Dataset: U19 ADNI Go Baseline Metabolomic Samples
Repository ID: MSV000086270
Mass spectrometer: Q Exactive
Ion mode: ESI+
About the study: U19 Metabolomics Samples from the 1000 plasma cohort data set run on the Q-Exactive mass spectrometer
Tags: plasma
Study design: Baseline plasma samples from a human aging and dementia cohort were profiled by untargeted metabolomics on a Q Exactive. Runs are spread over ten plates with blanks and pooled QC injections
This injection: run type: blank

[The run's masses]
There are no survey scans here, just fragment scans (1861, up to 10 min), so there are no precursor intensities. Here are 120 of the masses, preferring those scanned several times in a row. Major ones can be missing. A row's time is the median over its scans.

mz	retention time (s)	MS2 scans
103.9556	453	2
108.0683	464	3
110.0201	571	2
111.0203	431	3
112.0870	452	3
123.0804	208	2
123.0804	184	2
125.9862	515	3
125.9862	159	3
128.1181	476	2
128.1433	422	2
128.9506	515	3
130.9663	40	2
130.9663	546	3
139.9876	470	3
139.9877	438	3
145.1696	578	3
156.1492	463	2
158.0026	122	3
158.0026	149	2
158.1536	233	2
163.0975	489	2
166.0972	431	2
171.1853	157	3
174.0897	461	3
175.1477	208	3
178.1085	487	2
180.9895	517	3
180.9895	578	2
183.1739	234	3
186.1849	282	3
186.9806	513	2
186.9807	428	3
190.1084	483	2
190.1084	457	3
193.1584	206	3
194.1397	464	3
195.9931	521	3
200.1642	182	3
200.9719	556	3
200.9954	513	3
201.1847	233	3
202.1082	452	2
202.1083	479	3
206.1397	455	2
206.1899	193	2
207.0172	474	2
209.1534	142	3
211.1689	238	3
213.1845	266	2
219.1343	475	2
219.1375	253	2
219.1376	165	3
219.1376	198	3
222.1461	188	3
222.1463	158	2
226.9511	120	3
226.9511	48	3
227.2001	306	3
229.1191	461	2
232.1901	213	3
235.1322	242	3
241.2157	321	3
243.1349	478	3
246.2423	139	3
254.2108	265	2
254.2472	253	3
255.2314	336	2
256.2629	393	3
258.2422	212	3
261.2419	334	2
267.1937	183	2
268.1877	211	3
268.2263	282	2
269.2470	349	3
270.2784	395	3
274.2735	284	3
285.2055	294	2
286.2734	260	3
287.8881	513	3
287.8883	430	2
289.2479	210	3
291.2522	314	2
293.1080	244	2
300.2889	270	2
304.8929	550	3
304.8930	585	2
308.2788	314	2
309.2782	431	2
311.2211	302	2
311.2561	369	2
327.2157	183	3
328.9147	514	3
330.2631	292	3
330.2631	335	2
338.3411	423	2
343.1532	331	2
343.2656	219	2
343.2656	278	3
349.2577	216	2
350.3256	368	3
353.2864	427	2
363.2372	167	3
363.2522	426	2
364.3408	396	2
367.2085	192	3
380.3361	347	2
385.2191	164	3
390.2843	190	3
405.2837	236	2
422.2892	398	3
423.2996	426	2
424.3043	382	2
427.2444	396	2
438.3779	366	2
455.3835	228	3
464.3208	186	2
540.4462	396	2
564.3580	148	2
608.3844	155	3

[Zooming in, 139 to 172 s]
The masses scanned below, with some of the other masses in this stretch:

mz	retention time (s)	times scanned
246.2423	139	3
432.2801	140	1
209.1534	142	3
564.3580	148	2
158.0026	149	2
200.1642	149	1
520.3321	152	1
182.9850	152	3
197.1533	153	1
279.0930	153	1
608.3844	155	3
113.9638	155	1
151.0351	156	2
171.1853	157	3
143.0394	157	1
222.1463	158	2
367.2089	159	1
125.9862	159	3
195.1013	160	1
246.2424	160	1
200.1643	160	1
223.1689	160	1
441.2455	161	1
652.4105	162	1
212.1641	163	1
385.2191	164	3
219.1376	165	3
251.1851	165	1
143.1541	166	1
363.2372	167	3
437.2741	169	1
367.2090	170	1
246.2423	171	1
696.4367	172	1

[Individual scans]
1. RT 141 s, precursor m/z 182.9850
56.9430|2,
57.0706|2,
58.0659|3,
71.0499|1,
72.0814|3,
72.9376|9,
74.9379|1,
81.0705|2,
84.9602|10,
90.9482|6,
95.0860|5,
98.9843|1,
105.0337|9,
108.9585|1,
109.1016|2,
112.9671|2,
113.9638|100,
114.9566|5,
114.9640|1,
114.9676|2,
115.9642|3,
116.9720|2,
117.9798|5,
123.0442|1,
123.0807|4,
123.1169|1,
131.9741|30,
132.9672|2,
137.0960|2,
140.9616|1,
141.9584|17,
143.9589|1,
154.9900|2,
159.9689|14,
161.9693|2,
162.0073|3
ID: Likely inorganic or metal-containing ion. (p = 0.80)

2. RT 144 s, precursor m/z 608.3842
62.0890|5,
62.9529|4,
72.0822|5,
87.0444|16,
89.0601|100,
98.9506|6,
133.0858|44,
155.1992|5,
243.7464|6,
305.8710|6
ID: Best structure, with high confidence: HO-PEG13-OH, OCCOCCOCCOCCOCCOCCOCCOCCOCCOCCOCCOCCOCCO (C26H54O14, [M+NH4]+). (p = 0.94).
Candidates for C26H54O14 [M+NH4]+, with the chance of each:
  HO-PEG13-OH, OCCOCCOCCOCCOCCOCCOCCOCCOCCOCCOCCOCCOCCO, p=94%
  other, p=6%
Assigned peaks:
  m/z 87.0444 C4H7O2+
  m/z 89.0601 C4H9O2+ (*CCOCCO)
  m/z 133.0858 C6H13O3+ (*CCOCCOCCO)

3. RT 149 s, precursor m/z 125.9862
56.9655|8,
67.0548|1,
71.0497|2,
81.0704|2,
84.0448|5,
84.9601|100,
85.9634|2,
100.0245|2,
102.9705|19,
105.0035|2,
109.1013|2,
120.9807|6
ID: Probably not a sample metabolite as such: calcium adduct ion, CaC3H4NO2+. (p = 0.65)

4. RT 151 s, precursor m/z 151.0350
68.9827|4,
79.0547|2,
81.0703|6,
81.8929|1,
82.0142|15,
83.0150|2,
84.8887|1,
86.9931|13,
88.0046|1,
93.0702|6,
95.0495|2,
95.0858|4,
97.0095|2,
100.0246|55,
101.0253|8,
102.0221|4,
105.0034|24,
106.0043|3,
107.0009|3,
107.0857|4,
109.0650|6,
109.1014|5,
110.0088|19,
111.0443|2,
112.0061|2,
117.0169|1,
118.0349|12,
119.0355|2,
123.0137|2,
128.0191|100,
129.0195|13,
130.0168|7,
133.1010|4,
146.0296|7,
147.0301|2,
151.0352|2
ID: Probably not a sample metabolite as such: magnesium adduct ion, MgC5H7N2O2+. (p = 0.79)

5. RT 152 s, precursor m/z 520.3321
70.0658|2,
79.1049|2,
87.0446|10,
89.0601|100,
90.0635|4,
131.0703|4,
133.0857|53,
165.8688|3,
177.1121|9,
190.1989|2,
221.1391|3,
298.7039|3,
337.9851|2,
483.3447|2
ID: C22H46O12, seen as [M+NH4]+. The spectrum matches undecaethylene glycol, OCCOCCOCCOCCOCCOCCOCCOCCOCCOCCOCCO (MSI level 2).
Assigned peaks:
  m/z 87.0446 C4H7O2+
  m/z 89.0601 C4H9O2+ (*CCOCCO)
  m/z 131.0703 C6H11O3+
  m/z 133.0857 C6H13O3+ (*CCOCCOCCO)
  m/z 177.1121 C8H17O4+ (*CCOCCOCCOCCO)
  m/z 221.1391 C10H21O5+ (*CCOCCOCCOCCOCCO)

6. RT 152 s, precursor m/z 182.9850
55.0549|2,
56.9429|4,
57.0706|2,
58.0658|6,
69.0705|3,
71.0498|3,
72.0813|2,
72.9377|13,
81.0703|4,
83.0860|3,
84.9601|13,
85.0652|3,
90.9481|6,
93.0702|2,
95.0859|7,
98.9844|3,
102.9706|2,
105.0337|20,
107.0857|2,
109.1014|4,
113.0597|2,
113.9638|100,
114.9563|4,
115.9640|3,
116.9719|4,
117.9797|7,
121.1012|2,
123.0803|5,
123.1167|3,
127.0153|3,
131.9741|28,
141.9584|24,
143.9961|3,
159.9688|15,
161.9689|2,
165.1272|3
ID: Likely inorganic or metal-containing ion. (p = 0.80)

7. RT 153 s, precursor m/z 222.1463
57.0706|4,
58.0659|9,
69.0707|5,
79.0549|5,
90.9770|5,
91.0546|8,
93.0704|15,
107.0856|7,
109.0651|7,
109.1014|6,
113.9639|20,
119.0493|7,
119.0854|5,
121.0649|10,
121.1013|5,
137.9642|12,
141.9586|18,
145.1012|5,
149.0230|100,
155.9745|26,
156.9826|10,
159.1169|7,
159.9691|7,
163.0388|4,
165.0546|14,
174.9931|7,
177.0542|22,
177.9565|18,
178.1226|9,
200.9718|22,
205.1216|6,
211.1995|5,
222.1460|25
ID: Ion formula probably C11H21NNaO2+. Another ion of the same compound would help confirm this. Much of the strong signal is not assigned to this ion.

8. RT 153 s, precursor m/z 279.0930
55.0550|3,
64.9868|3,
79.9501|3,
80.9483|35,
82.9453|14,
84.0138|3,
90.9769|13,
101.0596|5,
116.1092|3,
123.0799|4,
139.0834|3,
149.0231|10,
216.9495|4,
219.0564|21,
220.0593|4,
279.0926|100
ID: Composition C18H16OP+; not identified further. This scan alone may not settle the call.

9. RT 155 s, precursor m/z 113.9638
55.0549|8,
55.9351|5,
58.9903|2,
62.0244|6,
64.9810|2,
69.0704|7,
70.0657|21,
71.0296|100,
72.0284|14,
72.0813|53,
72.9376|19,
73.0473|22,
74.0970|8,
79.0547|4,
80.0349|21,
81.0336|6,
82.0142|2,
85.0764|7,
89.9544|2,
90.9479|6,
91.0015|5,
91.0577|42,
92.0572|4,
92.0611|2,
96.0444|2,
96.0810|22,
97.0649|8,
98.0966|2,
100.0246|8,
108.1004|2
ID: No formula scored well. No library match.

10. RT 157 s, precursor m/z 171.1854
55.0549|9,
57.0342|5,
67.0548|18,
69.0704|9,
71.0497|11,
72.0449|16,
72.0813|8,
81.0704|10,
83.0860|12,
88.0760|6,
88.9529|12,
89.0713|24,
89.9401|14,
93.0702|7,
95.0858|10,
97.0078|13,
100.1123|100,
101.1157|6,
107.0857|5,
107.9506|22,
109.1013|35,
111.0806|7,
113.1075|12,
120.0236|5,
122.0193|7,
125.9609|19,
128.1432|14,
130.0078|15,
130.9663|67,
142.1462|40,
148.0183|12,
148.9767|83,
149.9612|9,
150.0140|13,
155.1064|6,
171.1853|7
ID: C10H23N2+; most likely C10H22N2 as [M+H]+. No structure assigned. Much of the strong signal is not assigned to this ion.

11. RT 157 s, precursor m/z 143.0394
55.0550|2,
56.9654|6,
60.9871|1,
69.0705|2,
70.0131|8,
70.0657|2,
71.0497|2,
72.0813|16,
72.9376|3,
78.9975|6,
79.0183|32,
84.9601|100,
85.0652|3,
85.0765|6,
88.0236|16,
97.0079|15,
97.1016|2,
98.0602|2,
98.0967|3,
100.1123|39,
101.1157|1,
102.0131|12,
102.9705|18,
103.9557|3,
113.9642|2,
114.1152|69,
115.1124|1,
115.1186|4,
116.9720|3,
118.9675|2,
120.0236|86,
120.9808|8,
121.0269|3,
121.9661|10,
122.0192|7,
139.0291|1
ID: No formula scored well. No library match.

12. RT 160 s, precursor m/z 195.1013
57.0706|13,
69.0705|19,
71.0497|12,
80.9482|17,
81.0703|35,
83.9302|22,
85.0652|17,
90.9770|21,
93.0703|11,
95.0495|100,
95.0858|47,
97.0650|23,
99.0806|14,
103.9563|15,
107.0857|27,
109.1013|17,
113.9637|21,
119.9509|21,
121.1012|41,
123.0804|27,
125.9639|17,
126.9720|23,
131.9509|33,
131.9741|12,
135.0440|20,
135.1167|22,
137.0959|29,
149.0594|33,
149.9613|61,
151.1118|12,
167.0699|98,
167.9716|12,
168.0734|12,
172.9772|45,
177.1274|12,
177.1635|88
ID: C11H15O3+; most likely C11H14O3 as [M+H]+. No structure assigned. (p = 0.76).
Candidates for C11H14O3 [M+H]+, with the chance of each:
  Ethyl 4-ethoxybenzoate, CCOC(=O)c1ccc(OCC)cc1, p=14%
  other, p=86%
Assigned peaks:
  m/z 57.0706 C4H9+
  m/z 69.0705 C5H9+
  m/z 71.0497 C4H7O+
  m/z 81.0703 C6H9+
  m/z 85.0652 C5H9O+
  m/z 93.0703 C7H9+
  m/z 95.0495 C6H7O+
  m/z 95.0858 C7H11+
  m/z 97.0650 C6H9O+ (loss of C5H6O2)
  m/z 99.0806 C6H11O+ (loss of C5H4O2)
  m/z 107.0857 C8H11+ (loss of C3H4O3)
  m/z 109.1013 C8H13+ (loss of C3H2O3)
  m/z 123.0804 C8H11O+ (loss of C3H4O2)
  m/z 135.0440 C8H7O2+ (loss of C3H8O)
  m/z 137.0959 C9H13O+ (loss of C2H2O2)
  m/z 149.0594 C9H9O2+ (loss of C2H6O)
  m/z 151.1118 C10H15O+ (loss of CO2)
  m/z 167.0699 C9H11O3+ (loss of C2H4)

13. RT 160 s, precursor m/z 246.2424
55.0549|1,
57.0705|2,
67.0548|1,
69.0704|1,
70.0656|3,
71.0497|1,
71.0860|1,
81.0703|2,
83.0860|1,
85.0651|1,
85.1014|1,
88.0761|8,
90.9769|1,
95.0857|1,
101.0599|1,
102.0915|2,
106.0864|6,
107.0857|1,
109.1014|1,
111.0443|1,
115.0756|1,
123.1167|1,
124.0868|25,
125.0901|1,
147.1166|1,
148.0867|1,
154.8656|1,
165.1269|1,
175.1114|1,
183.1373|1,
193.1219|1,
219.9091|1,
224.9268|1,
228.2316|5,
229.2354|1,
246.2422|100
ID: Composition C14H32NO2+; not identified further.

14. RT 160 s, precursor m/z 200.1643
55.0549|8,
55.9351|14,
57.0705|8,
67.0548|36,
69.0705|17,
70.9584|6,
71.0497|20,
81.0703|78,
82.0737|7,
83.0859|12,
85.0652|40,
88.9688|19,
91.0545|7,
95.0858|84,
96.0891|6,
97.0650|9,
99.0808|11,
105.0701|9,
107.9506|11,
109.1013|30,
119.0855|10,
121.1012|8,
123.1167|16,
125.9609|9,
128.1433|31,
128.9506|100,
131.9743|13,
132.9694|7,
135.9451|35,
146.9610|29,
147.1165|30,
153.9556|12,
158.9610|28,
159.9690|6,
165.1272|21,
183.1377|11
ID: Composition C11H22NO2+; not identified further. (p = 0.96).
Assigned peaks:
  m/z 55.0549 C4H7+
  m/z 57.0705 C4H9+
  m/z 67.0548 C5H7+
  m/z 69.0705 C5H9+
  m/z 71.0497 C4H7O+
  m/z 81.0703 C6H9+
  m/z 83.0859 C6H11+
  m/z 85.0652 C5H9O+
  m/z 91.0545 C7H7+
  m/z 95.0858 C7H11+
  m/z 97.0650 C6H9O+
  m/z 99.0808 C6H11O+
  m/z 105.0701 C8H9+
  m/z 109.1013 C8H13+ (loss of C3H9NO2)
  m/z 119.0855 C9H11+
  m/z 147.1165 C11H15+ (loss of 2 H2O + NH3)
  m/z 165.1272 C11H17O+ (loss of H2O + NH3)
  m/z 183.1377 C11H19O2+ (loss of NH3)

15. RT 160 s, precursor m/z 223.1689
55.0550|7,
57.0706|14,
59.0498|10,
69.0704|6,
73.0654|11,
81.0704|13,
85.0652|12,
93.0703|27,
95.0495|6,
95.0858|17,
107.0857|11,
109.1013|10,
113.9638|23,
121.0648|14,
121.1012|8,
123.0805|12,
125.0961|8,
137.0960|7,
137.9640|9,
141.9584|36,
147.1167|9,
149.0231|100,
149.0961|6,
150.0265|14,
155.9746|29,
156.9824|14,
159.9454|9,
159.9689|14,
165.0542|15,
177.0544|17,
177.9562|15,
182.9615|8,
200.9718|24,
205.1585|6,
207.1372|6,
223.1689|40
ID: Composition C14H23O2+; not identified further. Much of the strong signal is not assigned to this ion.

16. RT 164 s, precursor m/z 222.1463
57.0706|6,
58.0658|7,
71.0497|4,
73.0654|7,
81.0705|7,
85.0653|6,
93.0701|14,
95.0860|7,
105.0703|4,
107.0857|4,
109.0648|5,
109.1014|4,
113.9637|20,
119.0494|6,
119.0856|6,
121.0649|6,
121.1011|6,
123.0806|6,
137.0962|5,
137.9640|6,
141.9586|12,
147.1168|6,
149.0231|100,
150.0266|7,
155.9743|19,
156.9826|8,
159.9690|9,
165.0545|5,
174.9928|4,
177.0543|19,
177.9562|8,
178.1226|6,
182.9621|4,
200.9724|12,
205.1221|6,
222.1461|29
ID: Ion formula probably C11H21NNaO2+. Another ion of the same compound would help confirm this. Much of the strong signal is not assigned to this ion.

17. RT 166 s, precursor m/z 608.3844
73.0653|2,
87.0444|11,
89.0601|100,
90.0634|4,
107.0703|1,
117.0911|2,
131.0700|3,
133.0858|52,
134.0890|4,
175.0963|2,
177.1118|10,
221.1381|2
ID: Level 3: C26H54O14 | [M+NH4]+ | HO-PEG13-OH or isomer | OCCOCCOCCOCCOCCOCCOCCOCCOCCOCCOCCOCCOCCO.
Assigned peaks:
  m/z 73.0653 C4H9O+
  m/z 87.0444 C4H7O2+
  m/z 89.0601 C4H9O2+
  m/z 117.0911 C6H13O2+
  m/z 133.0858 C6H13O3+
  m/z 177.1118 C8H17O4+
  m/z 221.1381 C10H21O5+

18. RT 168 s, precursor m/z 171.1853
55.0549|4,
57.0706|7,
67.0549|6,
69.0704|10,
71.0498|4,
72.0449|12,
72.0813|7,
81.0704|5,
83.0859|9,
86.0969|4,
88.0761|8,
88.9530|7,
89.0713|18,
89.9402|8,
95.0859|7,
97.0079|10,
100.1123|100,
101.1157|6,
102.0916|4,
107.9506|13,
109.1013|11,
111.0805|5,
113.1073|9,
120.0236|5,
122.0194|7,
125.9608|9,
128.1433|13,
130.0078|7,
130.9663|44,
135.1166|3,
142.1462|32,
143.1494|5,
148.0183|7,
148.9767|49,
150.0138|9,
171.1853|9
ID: C10H23N2+; most likely C10H22N2 as [M+H]+. No structure assigned. (p = 0.84).
Assigned peaks:
  m/z 57.0706 C4H9+
  m/z 67.0549 C5H7+
  m/z 69.0704 C5H9+
  m/z 72.0813 C4H10N+ (loss of C6H13N)
  m/z 81.0704 C6H9+
  m/z 83.0859 C6H11+ (loss of C4H12N2)
  m/z 100.1123 C6H14N+ (loss of C4H9N)
  m/z 113.1073 C6H13N2+ (loss of C4H10)
  m/z 128.1433 C8H18N+ (loss of C2H5N)
  m/z 171.1853 C10H23N2+ (precursor)

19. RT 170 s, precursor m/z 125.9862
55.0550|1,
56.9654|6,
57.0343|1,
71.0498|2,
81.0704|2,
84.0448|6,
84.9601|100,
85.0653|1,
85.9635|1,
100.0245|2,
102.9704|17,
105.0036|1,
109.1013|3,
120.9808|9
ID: Probably not a sample metabolite as such: calcium adduct ion, CaC3H4NO2+. (p = 0.65)

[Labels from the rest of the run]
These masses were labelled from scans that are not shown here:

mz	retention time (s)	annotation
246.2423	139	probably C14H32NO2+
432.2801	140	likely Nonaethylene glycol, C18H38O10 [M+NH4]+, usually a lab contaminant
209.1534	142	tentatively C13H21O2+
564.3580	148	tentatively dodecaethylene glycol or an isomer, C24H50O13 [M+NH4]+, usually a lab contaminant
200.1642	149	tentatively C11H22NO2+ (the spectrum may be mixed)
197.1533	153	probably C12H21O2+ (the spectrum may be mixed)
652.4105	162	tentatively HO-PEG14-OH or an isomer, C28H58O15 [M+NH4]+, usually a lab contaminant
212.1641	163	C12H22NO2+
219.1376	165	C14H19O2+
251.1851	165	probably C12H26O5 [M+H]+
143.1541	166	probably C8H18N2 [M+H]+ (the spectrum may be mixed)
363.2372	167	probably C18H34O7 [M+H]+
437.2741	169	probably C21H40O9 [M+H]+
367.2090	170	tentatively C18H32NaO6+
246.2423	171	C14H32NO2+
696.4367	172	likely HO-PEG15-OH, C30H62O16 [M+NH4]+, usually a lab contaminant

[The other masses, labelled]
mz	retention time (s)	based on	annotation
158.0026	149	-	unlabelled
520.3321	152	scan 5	putatively undecaethylene glycol, C22H46O12 [M+NH4]+, usually a lab contaminant
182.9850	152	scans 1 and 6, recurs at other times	probably an inorganic or metal-containing ion (perhaps background, or a peak's tail)
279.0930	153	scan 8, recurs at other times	probably C18H16OP+ (perhaps background, or a peak's tail)
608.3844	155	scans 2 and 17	HO-PEG13-OH, C26H54O14 [M+NH4]+, usually a lab contaminant
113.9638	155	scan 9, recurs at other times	unlabelled (perhaps background, or a peak's tail)
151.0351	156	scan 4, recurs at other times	probably a magnesium adduct ion (perhaps background, or a peak's tail)
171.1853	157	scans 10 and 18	probably C10H22N2 [M+H]+ (the spectrum may be mixed)
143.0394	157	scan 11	unlabelled
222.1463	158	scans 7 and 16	tentatively C11H21NNaO2+ (the spectrum may be mixed)
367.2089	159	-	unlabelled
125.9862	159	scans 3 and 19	probably a calcium adduct ion
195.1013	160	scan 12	probably C11H14O3 [M+H]+
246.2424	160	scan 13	probably C14H32NO2+
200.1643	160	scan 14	C11H22NO2+
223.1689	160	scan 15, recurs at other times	probably C14H23O2+ (the spectrum may be mixed) (perhaps background, or a peak's tail)
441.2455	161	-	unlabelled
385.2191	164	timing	probably [M+Na]+ of the molecule that gives 363.2372 (C18H34O7)

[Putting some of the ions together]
- At 167 s, 2 masses probably come from one molecule, C18H34O7: 363.2372 [M+H]+ and 385.2191 [M+Na]+.